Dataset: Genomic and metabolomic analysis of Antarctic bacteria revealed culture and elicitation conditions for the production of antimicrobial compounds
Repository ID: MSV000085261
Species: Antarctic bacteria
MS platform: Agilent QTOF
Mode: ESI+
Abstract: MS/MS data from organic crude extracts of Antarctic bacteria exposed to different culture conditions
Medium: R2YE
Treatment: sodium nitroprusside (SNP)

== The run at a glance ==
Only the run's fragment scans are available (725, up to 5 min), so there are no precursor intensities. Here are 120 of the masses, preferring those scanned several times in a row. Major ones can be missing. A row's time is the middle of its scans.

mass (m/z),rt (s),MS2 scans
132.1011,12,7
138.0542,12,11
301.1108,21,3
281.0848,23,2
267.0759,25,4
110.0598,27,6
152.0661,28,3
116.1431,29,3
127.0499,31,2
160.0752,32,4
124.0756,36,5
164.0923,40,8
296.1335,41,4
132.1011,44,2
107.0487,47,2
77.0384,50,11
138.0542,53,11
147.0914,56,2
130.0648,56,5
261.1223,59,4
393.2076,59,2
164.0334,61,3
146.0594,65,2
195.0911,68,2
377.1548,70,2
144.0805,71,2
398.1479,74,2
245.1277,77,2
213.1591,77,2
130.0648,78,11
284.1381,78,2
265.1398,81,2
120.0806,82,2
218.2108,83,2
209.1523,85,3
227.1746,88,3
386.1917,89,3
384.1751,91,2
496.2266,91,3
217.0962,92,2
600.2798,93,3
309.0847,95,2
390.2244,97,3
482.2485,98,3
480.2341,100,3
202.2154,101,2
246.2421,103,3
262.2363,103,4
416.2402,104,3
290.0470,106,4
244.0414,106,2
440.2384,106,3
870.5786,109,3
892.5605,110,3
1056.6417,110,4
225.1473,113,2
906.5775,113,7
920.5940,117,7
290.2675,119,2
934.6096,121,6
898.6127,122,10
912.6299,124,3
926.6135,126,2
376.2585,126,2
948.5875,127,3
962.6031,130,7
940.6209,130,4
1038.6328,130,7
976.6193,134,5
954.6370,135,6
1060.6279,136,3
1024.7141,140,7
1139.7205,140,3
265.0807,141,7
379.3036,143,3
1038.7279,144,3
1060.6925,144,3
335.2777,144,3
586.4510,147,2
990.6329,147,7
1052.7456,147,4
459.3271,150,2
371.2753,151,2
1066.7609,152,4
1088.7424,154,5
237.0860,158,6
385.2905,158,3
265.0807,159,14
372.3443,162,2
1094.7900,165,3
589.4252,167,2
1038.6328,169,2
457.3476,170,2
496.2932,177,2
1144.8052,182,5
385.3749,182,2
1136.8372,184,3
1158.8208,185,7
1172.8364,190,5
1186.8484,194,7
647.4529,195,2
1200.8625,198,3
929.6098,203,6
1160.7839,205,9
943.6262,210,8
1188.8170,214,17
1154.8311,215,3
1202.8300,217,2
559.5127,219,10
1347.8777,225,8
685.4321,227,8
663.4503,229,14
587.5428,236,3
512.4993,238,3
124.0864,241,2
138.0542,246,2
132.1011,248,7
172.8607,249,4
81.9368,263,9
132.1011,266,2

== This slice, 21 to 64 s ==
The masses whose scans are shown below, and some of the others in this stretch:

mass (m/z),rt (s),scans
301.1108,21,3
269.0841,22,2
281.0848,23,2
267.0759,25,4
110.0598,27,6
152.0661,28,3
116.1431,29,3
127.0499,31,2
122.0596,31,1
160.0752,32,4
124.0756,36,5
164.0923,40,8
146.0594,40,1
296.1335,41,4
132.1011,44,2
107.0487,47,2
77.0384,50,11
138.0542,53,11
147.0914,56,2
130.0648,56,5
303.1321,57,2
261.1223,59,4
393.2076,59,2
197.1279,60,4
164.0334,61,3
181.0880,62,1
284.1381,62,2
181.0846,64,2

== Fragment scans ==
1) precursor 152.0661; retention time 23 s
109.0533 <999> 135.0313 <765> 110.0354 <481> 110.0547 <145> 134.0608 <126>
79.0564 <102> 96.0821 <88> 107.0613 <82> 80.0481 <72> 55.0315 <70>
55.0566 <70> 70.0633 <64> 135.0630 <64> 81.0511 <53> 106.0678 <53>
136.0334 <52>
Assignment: Ion formula probably C6H11NNaO2+. This scan alone may not settle the call. Much of the strong signal is not assigned to this ion.

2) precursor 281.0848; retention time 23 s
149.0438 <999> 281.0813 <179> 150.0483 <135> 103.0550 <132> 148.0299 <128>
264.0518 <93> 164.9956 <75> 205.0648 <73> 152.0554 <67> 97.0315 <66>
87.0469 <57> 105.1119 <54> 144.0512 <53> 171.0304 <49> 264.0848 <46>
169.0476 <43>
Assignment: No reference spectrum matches. No formula scored well. Losses from the precursor: C5H8O4 to 149.0438.

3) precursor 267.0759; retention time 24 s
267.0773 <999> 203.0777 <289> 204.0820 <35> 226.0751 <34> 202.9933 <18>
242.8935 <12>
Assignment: Ion formula probably C10H16N2NaO3S+.
Possible structures for C10H16N2O3S [M+Na]+ (probability): Cyclo(L-Pro-OMet), C[S+]([O-])CCC1NC(=O)C2CCCN2C1=O 0.41; not listed 0.59
Annotated peaks: 203.0777: C9H12N2NaO2+ (loss of CH4OS); 267.0773: C10H16N2NaO3S+ precursor

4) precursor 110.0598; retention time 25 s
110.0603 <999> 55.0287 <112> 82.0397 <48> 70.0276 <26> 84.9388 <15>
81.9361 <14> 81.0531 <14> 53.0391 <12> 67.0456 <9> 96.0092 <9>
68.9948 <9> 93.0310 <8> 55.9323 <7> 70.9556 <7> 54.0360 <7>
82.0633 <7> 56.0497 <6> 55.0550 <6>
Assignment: Ion C6H8NO+, likely [M+H]+ of C6H7NO; structure open.

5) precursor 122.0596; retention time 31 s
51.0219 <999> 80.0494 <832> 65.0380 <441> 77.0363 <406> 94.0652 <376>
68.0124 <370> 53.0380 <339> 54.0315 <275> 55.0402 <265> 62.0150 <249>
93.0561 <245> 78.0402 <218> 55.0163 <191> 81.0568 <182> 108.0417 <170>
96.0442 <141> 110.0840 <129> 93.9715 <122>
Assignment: Ion C7H8NO+, likely [M+H]+ of C7H7NO; structure open.
Annotated peaks: 51.0219: C4H3+ (loss of C3H5NO); 53.0380: C4H5+ (loss of C3H3NO); 55.0163: C3H3O+ (loss of C4H5N); 65.0380: C5H5+ (loss of C2H3NO); 68.0124: C3H2NO+ (loss of C4H6); 80.0494: C5H6N+ (loss of C2H2O); 94.0652: C6H8N+ (loss of CO); 96.0442: C5H6NO+ (loss of C2H2)

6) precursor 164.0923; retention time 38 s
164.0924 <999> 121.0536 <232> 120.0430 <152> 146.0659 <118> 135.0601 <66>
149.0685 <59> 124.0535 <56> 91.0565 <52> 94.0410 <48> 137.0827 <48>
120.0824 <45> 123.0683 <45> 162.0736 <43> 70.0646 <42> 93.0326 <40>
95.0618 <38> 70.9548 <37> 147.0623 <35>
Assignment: Ion formula C7H10N5+; adduct and structure open.

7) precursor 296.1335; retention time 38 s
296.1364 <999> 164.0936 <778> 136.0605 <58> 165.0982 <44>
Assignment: Tentatively n6-ethyladenosine, CCNc1ncnc2c1ncn2C1OC(CO)C(O)C1O or a related isomer (C12H17N5O4, [M+H]+).
Annotated peaks: 164.0936: C7H10N5+; 296.1364: C12H18N5O4+ precursor

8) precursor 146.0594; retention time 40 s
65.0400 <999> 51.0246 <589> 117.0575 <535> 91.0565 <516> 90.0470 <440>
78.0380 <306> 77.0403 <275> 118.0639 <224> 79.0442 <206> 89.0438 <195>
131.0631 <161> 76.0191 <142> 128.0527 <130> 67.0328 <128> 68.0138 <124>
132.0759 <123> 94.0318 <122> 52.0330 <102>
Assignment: Ion formula C9H8NO+; adduct and structure open. This scan alone may not settle the call. Much of the strong signal is not assigned to this ion.

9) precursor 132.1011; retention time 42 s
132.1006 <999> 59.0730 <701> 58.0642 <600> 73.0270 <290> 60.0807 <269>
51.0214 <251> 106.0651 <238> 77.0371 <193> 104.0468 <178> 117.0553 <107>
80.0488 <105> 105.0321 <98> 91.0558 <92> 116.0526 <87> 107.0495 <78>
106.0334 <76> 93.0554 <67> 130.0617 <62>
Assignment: Ion C6H14NO2+, likely [M+H]+ of C6H13NO2; structure open.
Possible structures for C6H13NO2 [M+H]+ (probability): Beta-alanine betaine, C[N+](C)(C)CCC(=O)[O-] 0.50; not listed 0.50
Annotated peaks: 51.0214: C4H3+; 58.0642: C3H8N+ (loss of C3H6O2); 60.0807: C3H10N+ (loss of C3H4O2); 73.0270: C3H5O2+ (loss of C3H9N); 80.0488: C5H6N+; 132.1006: C6H14NO2+ precursor

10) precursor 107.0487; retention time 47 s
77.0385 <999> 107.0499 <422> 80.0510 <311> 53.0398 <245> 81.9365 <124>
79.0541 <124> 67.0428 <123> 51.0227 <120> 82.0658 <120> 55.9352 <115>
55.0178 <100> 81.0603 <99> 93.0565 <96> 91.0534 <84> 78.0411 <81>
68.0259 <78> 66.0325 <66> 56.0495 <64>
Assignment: Ion formula C7H7O+; adduct and structure open. This scan alone may not settle the call.
Annotated peaks: 51.0227: C4H3+ (loss of C3H4O); 53.0398: C4H5+ (loss of C3H2O); 55.0178: C3H3O+ (loss of C4H4); 77.0385: C6H5+ (loss of CH2O); 79.0541: C6H7+ (loss of CO); 107.0499: C7H7O+ precursor

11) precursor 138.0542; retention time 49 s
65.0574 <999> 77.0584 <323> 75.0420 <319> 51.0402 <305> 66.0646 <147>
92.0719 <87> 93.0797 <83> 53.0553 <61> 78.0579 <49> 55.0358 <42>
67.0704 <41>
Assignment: Ion formula probably C7H8NO2+. Much of the strong signal is not assigned to this ion.

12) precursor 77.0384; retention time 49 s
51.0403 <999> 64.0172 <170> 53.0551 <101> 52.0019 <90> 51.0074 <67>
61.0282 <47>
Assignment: Ion formula C6H5+; adduct and structure open. Another ion of the same compound would help confirm this. Much of the strong signal is not assigned to this ion.

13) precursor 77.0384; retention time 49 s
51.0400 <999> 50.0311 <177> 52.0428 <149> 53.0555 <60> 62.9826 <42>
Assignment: Ion formula C6H5+; adduct and structure open. Another ion of the same compound would help confirm this. Much of the strong signal is not assigned to this ion.

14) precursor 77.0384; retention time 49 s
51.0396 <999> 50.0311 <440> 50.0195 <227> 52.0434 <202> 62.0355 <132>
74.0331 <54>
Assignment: Ion formula C6H5+; adduct and structure open. Another ion of the same compound would help confirm this. Much of the strong signal is not assigned to this ion.

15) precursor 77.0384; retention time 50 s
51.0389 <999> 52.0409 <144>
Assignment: Ion formula C6H5+; adduct and structure open. Another ion of the same compound would help confirm this. Much of the strong signal is not assigned to this ion.

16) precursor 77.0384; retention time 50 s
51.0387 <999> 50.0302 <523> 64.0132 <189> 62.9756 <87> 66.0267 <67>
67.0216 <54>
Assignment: Ion formula C6H5+; adduct and structure open. Another ion of the same compound would help confirm this. Much of the strong signal is not assigned to this ion.

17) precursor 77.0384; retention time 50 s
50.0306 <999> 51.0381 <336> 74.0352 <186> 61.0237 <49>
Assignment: Ion formula C6H5+; adduct and structure open. Another ion of the same compound would help confirm this. Much of the strong signal is not assigned to this ion.

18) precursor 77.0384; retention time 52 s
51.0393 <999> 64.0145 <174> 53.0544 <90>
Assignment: Ion formula C6H5+; adduct and structure open. Another ion of the same compound would help confirm this. Much of the strong signal is not assigned to this ion.

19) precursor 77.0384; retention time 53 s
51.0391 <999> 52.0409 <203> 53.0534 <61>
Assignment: Ion formula probably C6H5+. Much of the strong signal is not assigned to this ion.

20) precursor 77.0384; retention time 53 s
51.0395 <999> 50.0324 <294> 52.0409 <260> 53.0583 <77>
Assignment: Ion formula C6H5+; adduct and structure open. Another ion of the same compound would help confirm this. Much of the strong signal is not assigned to this ion.

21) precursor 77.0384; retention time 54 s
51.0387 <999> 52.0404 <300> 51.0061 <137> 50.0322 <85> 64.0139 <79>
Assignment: Ion formula C6H5+; adduct and structure open. Another ion of the same compound would help confirm this. Much of the strong signal is not assigned to this ion.

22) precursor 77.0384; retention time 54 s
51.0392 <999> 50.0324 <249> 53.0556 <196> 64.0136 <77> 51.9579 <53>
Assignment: Ion formula C6H5+; adduct and structure open. Another ion of the same compound would help confirm this. Much of the strong signal is not assigned to this ion.

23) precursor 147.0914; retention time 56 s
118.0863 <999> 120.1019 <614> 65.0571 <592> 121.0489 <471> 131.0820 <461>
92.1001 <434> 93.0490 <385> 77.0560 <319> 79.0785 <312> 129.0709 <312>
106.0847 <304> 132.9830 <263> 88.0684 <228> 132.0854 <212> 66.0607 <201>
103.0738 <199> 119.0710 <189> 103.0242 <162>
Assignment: Ion formula probably C9H11N2+. This scan alone may not settle the call.

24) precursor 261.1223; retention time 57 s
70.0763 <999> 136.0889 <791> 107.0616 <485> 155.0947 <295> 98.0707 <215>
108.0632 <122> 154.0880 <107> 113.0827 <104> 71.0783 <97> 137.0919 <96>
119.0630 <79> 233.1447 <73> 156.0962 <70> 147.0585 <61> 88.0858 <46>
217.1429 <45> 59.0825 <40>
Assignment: Ion C14H17N2O3+, likely [M+H]+ of C14H16N2O3; structure open. Likely class: Carboxylic acids and derivatives. This scan alone may not settle the call.
Possible structures for C14H16N2O3 [M+H]+ (probability): cyclo(-L-Phe-D-6-Hyp), O=C1C(Cc2ccccc2)N=C(O)C2(O)CCCN12 0.20; cyclo(Phe-4-Hyp), O=C1C(Cc2ccccc2)N=C(O)C2CC(O)CN12 0.13; 3S-hydroxylcyclo(S-Pro-S-Phe), O=C1NC(Cc2ccccc2)C(=O)N2C(O)CCC12 0.11; cyclo(tyrosyl-prolyl), O=C1NC(Cc2ccc(O)cc2)C(=O)N2CCCC12 0.03; not listed 0.53
Annotated peaks: 107.0616: C6H7N2+

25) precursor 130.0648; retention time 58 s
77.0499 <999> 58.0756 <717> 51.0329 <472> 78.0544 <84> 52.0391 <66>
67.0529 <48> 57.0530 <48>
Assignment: Ion formula C9H8N+; adduct and structure open. This scan alone may not settle the call. Much of the strong signal is not assigned to this ion.

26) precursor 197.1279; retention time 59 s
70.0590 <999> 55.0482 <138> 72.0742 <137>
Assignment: Ion formula C10H17N2O2+; adduct and structure open. This scan alone may not settle the call. Much of the strong signal is not assigned to this ion.

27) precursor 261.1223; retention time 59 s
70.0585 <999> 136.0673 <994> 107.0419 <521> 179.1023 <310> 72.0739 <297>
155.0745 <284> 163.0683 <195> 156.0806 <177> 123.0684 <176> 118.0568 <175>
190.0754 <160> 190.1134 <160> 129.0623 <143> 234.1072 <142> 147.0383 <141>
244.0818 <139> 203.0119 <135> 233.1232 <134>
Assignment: Ion formula C14H17N2O3+; adduct and structure open. This scan alone may not settle the call. Much of the strong signal is not assigned to this ion.

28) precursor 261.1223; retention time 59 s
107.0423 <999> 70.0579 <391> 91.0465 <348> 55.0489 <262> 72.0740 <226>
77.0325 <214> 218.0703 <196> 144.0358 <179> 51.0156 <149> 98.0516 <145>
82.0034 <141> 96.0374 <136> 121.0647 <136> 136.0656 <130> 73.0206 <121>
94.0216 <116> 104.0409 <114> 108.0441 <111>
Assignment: Ion formula C14H17N2O3+; adduct and structure open. This scan alone may not settle the call. Much of the strong signal is not assigned to this ion.

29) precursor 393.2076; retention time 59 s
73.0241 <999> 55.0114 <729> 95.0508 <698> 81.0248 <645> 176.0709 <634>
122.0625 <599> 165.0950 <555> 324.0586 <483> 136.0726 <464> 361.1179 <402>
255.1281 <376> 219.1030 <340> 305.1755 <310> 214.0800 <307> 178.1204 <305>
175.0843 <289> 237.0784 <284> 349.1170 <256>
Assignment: Ion formula C16H34NaO9+; adduct and structure open. Another ion of the same compound would help confirm this. Much of the strong signal is not assigned to this ion.

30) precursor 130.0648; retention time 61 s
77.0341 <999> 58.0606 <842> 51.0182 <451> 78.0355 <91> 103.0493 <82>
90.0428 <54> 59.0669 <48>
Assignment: Ion formula C9H8N+; adduct and structure open. This scan alone may not settle the call. Much of the strong signal is not assigned to this ion.

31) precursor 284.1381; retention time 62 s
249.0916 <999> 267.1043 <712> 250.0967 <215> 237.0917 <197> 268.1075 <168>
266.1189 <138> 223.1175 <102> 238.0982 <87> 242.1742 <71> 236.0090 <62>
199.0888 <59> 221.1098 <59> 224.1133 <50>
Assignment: Ion formula probably C16H18N3O2+. This scan alone may not settle the call.

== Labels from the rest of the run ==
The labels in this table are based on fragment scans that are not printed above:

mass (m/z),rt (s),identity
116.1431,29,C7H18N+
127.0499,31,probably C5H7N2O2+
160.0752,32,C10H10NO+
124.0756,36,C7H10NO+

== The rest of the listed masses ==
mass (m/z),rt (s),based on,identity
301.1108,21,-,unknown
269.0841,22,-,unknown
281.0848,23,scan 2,unknown
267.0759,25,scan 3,tentatively C10H16N2NaO3S+
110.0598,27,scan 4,probably C6H7NO [M+H]+
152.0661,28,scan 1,tentatively C6H11NNaO2+ (the spectrum may be mixed)
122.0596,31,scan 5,probably C7H7NO [M+H]+
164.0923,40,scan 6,probably C7H10N5+
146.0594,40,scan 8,probably C9H8NO+ (the spectrum may be mixed)
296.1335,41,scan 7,"tentatively n6-ethyladenosine or an isomer, C12H17N5O4 [M+H]+"
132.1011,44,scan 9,probably C6H13NO2 [M+H]+
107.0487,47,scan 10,probably C7H7O+
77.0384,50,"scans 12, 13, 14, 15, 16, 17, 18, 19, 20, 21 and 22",probably C6H5+ (the spectrum may be mixed)
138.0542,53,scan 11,tentatively C7H8NO2+ (the spectrum may be mixed)
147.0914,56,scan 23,tentatively C9H11N2+
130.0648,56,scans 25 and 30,probably C9H8N+ (the spectrum may be mixed)
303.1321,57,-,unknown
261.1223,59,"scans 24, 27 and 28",probably C14H16N2O3 [M+H]+
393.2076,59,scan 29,probably C16H34NaO9+ (the spectrum may be mixed)
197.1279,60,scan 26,probably C10H17N2O2+ (the spectrum may be mixed)
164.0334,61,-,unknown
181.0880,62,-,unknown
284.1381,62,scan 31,tentatively C16H18N3O2+
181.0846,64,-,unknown